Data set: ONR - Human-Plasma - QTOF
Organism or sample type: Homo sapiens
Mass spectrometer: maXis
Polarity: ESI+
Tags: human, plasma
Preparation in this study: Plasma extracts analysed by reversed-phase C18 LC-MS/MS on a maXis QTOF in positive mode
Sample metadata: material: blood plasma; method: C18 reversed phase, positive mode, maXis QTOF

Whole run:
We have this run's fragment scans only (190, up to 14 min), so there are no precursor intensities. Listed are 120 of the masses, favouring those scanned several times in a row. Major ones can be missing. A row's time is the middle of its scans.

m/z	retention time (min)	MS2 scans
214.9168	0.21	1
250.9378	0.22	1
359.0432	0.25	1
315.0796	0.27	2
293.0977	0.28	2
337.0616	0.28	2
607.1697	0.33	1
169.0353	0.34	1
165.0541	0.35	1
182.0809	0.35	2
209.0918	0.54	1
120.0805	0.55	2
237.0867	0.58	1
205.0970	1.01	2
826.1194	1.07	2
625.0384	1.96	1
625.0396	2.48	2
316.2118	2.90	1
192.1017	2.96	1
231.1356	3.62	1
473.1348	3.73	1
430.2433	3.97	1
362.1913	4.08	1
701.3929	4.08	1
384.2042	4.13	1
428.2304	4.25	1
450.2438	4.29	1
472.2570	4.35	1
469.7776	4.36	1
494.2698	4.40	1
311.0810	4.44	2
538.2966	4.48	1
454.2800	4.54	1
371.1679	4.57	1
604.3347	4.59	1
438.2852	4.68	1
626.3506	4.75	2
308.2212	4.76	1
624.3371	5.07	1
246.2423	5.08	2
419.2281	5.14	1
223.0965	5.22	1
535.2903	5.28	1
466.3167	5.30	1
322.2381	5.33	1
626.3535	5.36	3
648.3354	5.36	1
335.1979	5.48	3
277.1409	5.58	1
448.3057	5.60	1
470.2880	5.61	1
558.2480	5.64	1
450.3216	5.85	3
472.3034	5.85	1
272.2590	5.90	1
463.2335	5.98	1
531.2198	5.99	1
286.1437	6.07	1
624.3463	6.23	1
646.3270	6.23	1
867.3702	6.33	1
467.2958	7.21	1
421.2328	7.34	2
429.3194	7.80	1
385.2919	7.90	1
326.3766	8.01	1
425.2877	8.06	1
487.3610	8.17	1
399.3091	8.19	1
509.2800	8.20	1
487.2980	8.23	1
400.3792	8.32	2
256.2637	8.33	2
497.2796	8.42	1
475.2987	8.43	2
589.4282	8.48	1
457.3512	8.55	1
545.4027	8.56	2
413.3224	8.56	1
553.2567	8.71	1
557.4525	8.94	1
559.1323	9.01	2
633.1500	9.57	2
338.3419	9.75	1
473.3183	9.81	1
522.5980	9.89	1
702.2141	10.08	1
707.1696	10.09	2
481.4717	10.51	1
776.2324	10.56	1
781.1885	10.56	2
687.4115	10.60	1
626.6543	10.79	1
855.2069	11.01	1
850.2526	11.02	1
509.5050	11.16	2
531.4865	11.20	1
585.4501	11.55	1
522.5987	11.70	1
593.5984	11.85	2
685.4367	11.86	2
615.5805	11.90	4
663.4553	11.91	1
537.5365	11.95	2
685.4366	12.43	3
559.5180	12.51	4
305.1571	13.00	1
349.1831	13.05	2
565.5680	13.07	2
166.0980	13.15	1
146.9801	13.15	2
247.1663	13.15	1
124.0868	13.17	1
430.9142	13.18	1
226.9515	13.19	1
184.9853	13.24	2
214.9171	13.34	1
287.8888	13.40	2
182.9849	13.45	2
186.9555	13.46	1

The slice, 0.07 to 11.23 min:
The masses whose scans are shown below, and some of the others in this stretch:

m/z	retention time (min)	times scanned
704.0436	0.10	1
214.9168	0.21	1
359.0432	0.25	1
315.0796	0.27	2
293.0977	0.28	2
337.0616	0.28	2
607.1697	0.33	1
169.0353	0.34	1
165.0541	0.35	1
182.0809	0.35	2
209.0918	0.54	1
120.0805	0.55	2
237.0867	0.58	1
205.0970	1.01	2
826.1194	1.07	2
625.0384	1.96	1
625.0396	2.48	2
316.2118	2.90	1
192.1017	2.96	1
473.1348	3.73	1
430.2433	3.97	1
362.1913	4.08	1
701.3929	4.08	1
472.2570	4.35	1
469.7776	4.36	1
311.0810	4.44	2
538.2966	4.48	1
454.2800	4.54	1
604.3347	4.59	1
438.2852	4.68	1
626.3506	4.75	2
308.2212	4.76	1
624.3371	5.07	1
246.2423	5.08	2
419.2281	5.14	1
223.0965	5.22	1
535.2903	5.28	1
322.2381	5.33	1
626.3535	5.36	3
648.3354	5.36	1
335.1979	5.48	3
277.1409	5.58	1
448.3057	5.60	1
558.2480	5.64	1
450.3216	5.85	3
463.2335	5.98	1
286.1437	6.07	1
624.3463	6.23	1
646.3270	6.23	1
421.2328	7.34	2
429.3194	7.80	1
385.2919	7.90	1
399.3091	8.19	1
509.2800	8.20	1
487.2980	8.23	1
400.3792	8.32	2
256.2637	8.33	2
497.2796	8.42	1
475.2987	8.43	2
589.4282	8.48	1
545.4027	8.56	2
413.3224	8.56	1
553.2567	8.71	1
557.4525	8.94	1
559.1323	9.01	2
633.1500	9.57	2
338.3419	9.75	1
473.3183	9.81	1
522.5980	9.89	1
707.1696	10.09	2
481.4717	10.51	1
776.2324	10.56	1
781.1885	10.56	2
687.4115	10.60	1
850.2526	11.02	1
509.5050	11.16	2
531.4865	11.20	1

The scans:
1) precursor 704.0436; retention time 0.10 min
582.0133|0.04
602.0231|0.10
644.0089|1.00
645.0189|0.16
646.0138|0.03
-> Formula only (level 4): C19H21ClF3N3O20, [M+H]+.

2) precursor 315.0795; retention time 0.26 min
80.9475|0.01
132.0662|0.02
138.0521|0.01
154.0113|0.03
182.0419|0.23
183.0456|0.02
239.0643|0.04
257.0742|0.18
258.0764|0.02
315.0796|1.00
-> Tentative: EDTA (C10H16N2O8, [M+Na]+), O=C(O)CN(CCN(CC(=O)O)CC(=O)O)CC(=O)O, or a close isomer.

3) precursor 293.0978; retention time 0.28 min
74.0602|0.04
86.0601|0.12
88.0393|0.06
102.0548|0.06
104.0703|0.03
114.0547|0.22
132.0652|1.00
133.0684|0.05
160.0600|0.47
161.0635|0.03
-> Elutes with scan 2, and the two masses fit one molecule, C10H16N2O8, as [M+Na]+ there and [M+H]+ here. [M+H]+, C10H16N2O8, O=C(O)CN(CCN(CC(=O)O)CC(=O)O)CC(=O)O, EDTA [level 2]

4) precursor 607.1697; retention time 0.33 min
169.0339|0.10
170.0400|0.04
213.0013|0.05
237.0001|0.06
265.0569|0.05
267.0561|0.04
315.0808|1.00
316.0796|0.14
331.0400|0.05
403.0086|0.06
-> Appears at about the same time as scan 3, and the two masses fit one molecule, C10H16N2O8, as [M+H]+ there and [2M+Na]+ here. The ion is then C20H32N4NaO16+.

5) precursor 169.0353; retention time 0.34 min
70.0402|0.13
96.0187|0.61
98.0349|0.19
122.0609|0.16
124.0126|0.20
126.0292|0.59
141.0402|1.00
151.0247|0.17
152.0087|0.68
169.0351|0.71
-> Formula C5H4N4O3, ion [M+H]+. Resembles Uric acid ([nH]1c(=O)[nH]c2c(=O)[nH]c(=O)[nH]c12) but not peak for peak; possibly an isomer.

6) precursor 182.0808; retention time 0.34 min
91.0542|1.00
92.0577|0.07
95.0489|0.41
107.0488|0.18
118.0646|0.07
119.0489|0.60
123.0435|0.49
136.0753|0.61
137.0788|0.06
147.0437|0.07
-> Putatively Tyrosine (C9H11NO3, [M+H]+): NC(Cc1ccc(O)cc1)C(=O)O

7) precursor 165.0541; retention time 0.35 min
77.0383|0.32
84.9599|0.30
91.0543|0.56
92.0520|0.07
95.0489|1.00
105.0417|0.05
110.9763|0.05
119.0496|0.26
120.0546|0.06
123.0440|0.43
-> Ion formula C9H9O3+; adduct and structure open. (p = 1.00)

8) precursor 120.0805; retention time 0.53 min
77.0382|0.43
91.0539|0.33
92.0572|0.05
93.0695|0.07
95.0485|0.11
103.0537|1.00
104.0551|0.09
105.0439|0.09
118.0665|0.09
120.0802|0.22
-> Ion formula C8H10N+; adduct and structure open. (p = 1.00)

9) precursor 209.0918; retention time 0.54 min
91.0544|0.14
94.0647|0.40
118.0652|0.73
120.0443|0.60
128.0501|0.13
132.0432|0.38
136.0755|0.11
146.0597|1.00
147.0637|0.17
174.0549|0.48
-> Level 2: Kynurenine | C10H12N2O3 | [M+H]+ | Nc1ccccc1C(=O)CC(N)C(=O)O

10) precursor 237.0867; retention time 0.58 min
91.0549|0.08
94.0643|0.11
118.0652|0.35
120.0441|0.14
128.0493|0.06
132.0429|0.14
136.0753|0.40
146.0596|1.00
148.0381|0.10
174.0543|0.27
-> C11H12N2O4, [M+H]+: Formylkynurenine or an isomer (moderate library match). NC(CC(=O)c1ccccc1NC=O)C(=O)O

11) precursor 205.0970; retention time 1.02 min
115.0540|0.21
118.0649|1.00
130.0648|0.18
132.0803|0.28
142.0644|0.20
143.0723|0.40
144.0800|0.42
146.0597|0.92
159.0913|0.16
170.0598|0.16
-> Putatively Tryptophan (C11H12N2O2, [M+H]+): NC(Cc1c[nH]c2ccccc12)C(=O)O

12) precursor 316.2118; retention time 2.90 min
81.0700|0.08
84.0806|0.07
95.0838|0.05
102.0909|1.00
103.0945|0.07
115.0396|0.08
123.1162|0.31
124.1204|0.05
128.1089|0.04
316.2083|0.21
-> Likely formula C16H29NO5 ([M+H]+, ion C16H30NO5+). (p = 0.91).
Chance of each structure for C16H29NO5 [M+H]+: COC(=O)CCC(=O)OCCN1C(C)(C)CC(O)CC1(C)C 0.11 | CC1(C)CC(OC(=O)CCCC(=O)O)CC(C)(C)N1CCO (in silico) 0.03 | COC(=O)CCC(=O)OC1CC(C)(C)N(CCO)C(C)(C)C1 (in silico) 0.03 | none of these 0.83

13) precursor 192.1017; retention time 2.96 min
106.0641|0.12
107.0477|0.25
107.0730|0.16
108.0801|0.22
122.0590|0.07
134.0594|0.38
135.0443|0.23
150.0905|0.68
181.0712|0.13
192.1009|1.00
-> Ion formula C11H14NO2+; adduct and structure open. (p = 1.00) Likely class: Pyridines and derivatives.

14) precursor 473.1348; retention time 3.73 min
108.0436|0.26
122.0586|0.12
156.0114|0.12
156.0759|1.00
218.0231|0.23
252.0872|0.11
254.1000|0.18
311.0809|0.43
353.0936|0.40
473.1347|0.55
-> Likely formula C18H24N4O9S ([M+H]+, ion C18H25N4O9S+). (p = 0.98).
Chance of each structure for C18H24N4O9S [M+H]+: COc1cc(NS(=O)(=O)c2ccc(NC3OC(CO)C(O)C(O)C3O)cc2)nc(OC)n1 (in silico) 0.18 | none of these 0.82

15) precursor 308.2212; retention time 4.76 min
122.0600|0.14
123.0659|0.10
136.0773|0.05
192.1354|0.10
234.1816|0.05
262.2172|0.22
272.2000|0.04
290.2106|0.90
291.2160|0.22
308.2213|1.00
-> Likely formula C18H29NO3 ([M+H]+, ion C18H30NO3+). (p = 0.98)

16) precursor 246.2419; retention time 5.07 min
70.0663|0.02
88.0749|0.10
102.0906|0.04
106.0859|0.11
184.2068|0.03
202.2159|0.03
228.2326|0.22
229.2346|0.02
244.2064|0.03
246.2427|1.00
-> Ion formula C14H32NO2+; adduct and structure open. (p = 1.00) Likely class: Fatty Acyls.

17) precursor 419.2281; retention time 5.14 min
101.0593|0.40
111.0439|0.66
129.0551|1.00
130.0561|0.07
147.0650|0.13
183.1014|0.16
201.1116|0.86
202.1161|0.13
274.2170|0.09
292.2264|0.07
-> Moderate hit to (AA-BD)2 linear, C(CCOC(=O)CCCCC(=O)OCCCCO)COC(=O)CCCCC(=O)O; C20H34O9 as [M+H]+. The formula is firmer than the structure.

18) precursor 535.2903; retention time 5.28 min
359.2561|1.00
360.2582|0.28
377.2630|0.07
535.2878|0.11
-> Likely formula C27H44O9 ([M+Na]+, ion C27H44NaO9+). (p = 0.98).
Chance of each structure for C27H44O9 [M+Na]+: Pregnanetriol 3a-O-b-glucuronide, CC(O)C1(O)CCC2C3CCC4CC(OC5OC(C(=O)O)C(O)C(O)C5O)CCC4(C)C3CCC21C 0.09 | CC(O)C1CCC2C3CC(O)C4CC(OC5OC(C(=O)O)C(O)C(O)C5O)CCC4(C)C3CCC12C 0.04 | none of these 0.87

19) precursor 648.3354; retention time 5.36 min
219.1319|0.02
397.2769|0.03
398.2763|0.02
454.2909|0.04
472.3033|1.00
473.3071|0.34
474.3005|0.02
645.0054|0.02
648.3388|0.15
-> Likely formula C32H51NO11 ([M+Na]+, ion C32H51NNaO11+). (p = 0.97).
Chance of each structure for C32H51NO11 [M+Na]+: Glycochenodeoxycholic acid 3-glucuronide, CC(CCC(=O)NCC(=O)O)C1CCC2C3C(O)CC4CC(OC5OC(C(=O)O)C(O)C(O)C5O)CCC4(C)C3CCC12C 0.14 | CC(CCC(=O)NCC(=O)O)C1CCC2C3CCC4CC(OC5OC(C(=O)O)C(O)C(O)C5O)CCC4(C)C3CC(O)C12C (in silico) 0.10 | none of these 0.76

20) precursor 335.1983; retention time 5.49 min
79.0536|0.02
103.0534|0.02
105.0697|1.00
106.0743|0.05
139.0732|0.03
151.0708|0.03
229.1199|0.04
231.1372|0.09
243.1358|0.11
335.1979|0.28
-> Likely formula C19H22N6 ([M+H]+, ion C19H23N6+). (p = 0.98).
Chance of each structure for C19H22N6 [M+H]+: 2-N,4-N-bis(2-phenylethyl)-1,3,5-triazine-2,4,6-triamine, Nc1nc(NCCc2ccccc2)nc(NCCc2ccccc2)n1 0.05 | Cc1ccccc1CNc1nc(N)nc(NCc2ccccc2C)n1 (in silico) 0.05 | Cc1ccc(CNc2nc(N)nc(NCc3ccc(C)cc3)n2)cc1 (in silico) 0.03 | none of these 0.87

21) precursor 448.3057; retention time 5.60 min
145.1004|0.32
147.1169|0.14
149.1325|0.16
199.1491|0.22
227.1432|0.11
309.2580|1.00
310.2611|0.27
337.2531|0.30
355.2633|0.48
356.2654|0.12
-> Ion formula C26H42NO5+; adduct and structure open. (p = 1.00) Likely class: Steroids and steroid derivatives.

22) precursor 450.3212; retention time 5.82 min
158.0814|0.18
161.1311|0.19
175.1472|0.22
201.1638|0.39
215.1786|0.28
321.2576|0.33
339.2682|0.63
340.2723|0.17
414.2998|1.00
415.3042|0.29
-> [M+H]+ of Glycoursodeoxycholic acid (C26H43NO5); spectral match. CC(CCC(=O)NCC(=O)O)C1CCC2C3C(O)CC4CC(O)CCC4(C)C3CCC12C Alternative with the same formula: glycodeoxycholic acid (CC(CCC(=O)NCC(=O)O)C1CCC2C3CCC4CC(O)CCC4(C)C3CC(O)C12C).

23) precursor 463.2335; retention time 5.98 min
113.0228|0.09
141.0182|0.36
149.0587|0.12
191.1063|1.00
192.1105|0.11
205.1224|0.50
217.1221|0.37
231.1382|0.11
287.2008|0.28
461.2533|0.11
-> Ion formula C25H35O8+; adduct and structure open. (p = 0.98)

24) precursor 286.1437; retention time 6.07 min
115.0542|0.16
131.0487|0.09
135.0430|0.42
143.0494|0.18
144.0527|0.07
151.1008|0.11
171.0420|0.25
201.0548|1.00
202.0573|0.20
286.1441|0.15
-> Tentative: Piperine (C17H19NO3, [M+H]+), O=C(C=CC=Cc1ccc2c(c1)OCO2)N1CCCCC1, or a close isomer.

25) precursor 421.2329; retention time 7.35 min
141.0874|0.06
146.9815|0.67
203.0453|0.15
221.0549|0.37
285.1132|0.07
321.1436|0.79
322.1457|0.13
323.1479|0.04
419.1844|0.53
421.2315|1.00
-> Likely formula C18H39O7P ([M+Na]+, ion C18H39NaO7P+). (p = 0.97). Likely class: Organic phosphoric acids and derivatives.
Chance of each structure for C18H39O7P [M+Na]+: Tri(butoxyethyl)phosphate, CCCCOCCOP(=O)(OCCOCCCC)OCCOCCCC 0.17 | none of these 0.83

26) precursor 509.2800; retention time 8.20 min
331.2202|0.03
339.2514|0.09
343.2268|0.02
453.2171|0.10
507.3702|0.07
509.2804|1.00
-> Precursor loses C4H8 to 453.2171. Best ion formula, uncertain: C29H43NaO4P+. This ion alone may not settle the call.

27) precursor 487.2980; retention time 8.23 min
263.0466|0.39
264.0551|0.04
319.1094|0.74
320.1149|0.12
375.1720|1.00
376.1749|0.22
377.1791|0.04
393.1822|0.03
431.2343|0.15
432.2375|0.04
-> Precursor loses C4H8 to 431.2343. Tentatively CC(C)(C)c1cc2c(c(C(C)(C)C)c1)OP(=O)(O)Oc1c(cc(C(C)(C)C)cc1C(C)(C)C)C2 (C29H43O4P, [M+H]+). (p = 0.53).
Chance of each structure for C29H43O4P [M+H]+: CC(C)(C)c1cc2c(c(C(C)(C)C)c1)OP(=O)(O)Oc1c(cc(C(C)(C)C)cc1C(C)(C)C)C2 0.53 | CC(C)(C)c1ccc2c(C(C)(C)C)c1Cc1c(C(C)(C)C)ccc(c1C(C)(C)C)OP(=O)(O)O2 0.04 | COP1(=O)Oc2c(cc(C(C)(C)C)cc2C(C)(C)C)-c2cc(C(C)(C)C)cc(C(C)(C)C)c2O1 0.04 | CC(C)(C)c1cc2c(c(C(C)(C)C)c1)Cc1c(cc(C(C)(C)C)cc1C(C)(C)C)OP(=O)(O)O2 0.04 | none of these 0.35

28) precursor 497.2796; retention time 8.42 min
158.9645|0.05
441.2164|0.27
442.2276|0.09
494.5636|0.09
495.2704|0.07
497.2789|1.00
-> Precursor loses C4H8 to 441.2164. Ion formula C28H43NaO4P+; adduct and structure open. This ion alone may not settle the call.

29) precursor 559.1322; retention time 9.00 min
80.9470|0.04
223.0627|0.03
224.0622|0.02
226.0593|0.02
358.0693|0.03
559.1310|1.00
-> Likely siloxane background ion. A better scan would help confirm this. (p = 0.93)

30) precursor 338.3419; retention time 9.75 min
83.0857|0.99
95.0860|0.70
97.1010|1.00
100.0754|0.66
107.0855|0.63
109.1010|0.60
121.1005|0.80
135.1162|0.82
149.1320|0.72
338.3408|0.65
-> Likely formula C22H43NO ([M+H]+, ion C22H44NO+). (p = 0.96) Likely class: Fatty Acyls.

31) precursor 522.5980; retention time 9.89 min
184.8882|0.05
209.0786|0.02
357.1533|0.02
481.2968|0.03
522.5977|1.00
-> Best ion formula, uncertain: C36H76N+.

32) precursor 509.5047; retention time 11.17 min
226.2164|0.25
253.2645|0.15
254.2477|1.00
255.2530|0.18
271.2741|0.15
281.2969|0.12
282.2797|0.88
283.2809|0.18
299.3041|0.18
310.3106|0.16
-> [M+H]+ of C32H64N2O2; a weak lead is N-[2-(tetradecanoylamino)ethyl]hexadecanamide, CCCCCCCCCCCCCCCC(=O)NCCNC(=O)CCCCCCCCCCCCC or something close to it. (p = 0.50)

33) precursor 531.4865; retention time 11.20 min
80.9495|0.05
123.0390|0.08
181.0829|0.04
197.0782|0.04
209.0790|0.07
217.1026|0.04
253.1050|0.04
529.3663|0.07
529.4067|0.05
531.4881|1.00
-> Comes out with scan 32, and the two masses fit one molecule, C32H64N2O2, as [M+H]+ there and [M+Na]+ here. The ion is then C32H64N2NaO2+.

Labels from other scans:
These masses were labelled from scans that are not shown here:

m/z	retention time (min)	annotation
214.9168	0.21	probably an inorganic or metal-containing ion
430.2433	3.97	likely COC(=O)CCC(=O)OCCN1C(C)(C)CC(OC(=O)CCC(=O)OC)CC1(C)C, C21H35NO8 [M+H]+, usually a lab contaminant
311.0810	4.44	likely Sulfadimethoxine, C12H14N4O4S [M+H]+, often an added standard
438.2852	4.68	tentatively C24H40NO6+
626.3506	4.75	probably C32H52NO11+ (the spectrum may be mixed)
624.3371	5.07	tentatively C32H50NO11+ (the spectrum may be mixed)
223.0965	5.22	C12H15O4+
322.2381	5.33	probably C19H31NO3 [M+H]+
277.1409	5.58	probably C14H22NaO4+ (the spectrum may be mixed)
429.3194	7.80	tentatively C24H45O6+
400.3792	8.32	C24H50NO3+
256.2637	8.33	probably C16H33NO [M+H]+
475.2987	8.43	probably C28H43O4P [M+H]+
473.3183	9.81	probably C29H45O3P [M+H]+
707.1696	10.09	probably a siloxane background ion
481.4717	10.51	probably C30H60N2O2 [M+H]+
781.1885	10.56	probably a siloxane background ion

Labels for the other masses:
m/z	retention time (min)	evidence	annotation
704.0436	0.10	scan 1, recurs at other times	probably C19H21ClF3N3O20 [M+H]+ (perhaps background, or a peak's tail)
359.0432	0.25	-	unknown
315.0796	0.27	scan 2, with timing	probably [M+Na]+ of the molecule that gives 293.0977 (putatively EDTA), usually a lab contaminant
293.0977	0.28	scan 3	putatively EDTA, C10H16N2O8 [M+H]+, usually a lab contaminant
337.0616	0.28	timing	probably [M+2Na-H]+ of the molecule that gives 293.0977 (putatively EDTA), usually a lab contaminant
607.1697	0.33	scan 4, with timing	probably [2M+Na]+ of the molecule that gives 293.0977 (putatively EDTA), usually a lab contaminant
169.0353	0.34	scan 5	tentatively Uric acid or an isomer, C5H4N4O3 [M+H]+
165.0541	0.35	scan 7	C9H9O3+
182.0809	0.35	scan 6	putatively Tyrosine, C9H11NO3 [M+H]+
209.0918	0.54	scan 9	putatively Kynurenine, C10H12N2O3 [M+H]+
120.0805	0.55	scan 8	C8H10N+
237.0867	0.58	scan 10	tentatively Formylkynurenine or an isomer, C11H12N2O4 [M+H]+
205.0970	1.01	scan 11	putatively Tryptophan, C11H12N2O2 [M+H]+
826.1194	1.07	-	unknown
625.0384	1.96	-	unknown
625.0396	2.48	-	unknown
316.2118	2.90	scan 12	probably C16H29NO5 [M+H]+
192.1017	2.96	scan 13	C11H14NO2+
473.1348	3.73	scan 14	probably C18H24N4O9S [M+H]+
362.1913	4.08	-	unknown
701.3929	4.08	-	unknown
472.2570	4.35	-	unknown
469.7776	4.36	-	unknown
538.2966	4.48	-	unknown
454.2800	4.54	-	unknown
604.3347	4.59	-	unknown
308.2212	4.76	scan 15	probably C18H29NO3 [M+H]+
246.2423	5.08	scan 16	C14H32NO2+
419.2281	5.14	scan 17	tentatively (AA-BD)2 linear or an isomer, C20H34O9 [M+H]+, usually a lab contaminant
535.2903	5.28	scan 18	probably C27H44O9 [M+Na]+
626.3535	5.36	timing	probably [M+H]+ of the molecule that gives 648.3354 (C32H51NO11)
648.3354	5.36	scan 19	probably C32H51NO11 [M+Na]+
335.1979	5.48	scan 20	probably C19H22N6 [M+H]+
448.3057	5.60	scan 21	C26H42NO5+
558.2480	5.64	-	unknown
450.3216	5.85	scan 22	putatively Glycoursodeoxycholic acid or an isomer, C26H43NO5 [M+H]+
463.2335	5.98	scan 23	C25H35O8+
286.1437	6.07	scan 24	tentatively Piperine or an isomer, C17H19NO3 [M+H]+
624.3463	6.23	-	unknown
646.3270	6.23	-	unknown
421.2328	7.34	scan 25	probably C18H39O7P [M+Na]+
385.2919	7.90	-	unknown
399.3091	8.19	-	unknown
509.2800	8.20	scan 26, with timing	probably [M+Na]+ of the molecule that gives 487.2980 (C29H43O4P), usually a lab contaminant
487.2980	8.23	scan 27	tentatively CC(C)(C)c1cc2c(c(C(C)(C)C)c1)OP(=O)(O)Oc1c(cc(C(C)(C)C)cc1C(C)(C)C)C2, C29H43O4P [M+H]+, usually a lab contaminant
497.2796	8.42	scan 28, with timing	probably [M+Na]+ of the molecule that gives 475.2987 (C28H43O4P)
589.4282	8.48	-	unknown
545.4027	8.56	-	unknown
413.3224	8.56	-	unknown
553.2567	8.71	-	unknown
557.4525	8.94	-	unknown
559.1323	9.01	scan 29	probably a siloxane background ion
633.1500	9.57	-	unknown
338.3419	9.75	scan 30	probably C22H43NO [M+H]+
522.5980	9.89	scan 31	tentatively C36H76N+
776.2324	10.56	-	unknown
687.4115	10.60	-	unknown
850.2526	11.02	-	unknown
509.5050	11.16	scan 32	tentatively N-[2-(tetradecanoylamino)ethyl]hexadecanamide or an isomer, C32H64N2O2 [M+H]+, usually a lab contaminant
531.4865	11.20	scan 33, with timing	probably [M+Na]+ of the molecule that gives 509.5050 (C32H64N2O2), usually a lab contaminant

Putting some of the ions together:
- At 0.28 min, 4 masses probably come from one molecule, putatively EDTA (C10H16N2O8), usually a lab contaminant: 293.0977 [M+H]+, 315.0796 [M+Na]+, 337.0616 [M+2Na-H]+ and 607.1697 [2M+Na]+.
- At 5.36 min, 2 masses probably come from one molecule, C32H51NO11: 648.3354 [M+Na]+ and 626.3535 [M+H]+.
- At 8.23 min, 2 masses probably come from one molecule, tentatively CC(C)(C)c1cc2c(c(C(C)(C)C)c1)OP(=O)(O)Oc1c(cc(C(C)(C)C)cc1C(C)(C)C)C2 (C29H43O4P), usually a lab contaminant: 487.2980 [M+H]+ and 509.2800 [M+Na]+.
- At 8.43 min, 2 masses probably come from one molecule, C28H43O4P: 475.2987 [M+H]+ and 497.2796 [M+Na]+.
- At 11.16 min, 2 masses probably come from one molecule, tentatively N-[2-(tetradecanoylamino)ethyl]hexadecanamide or an isomer (C32H64N2O2), usually a lab contaminant: 509.5050 [M+H]+ and 531.4865 [M+Na]+.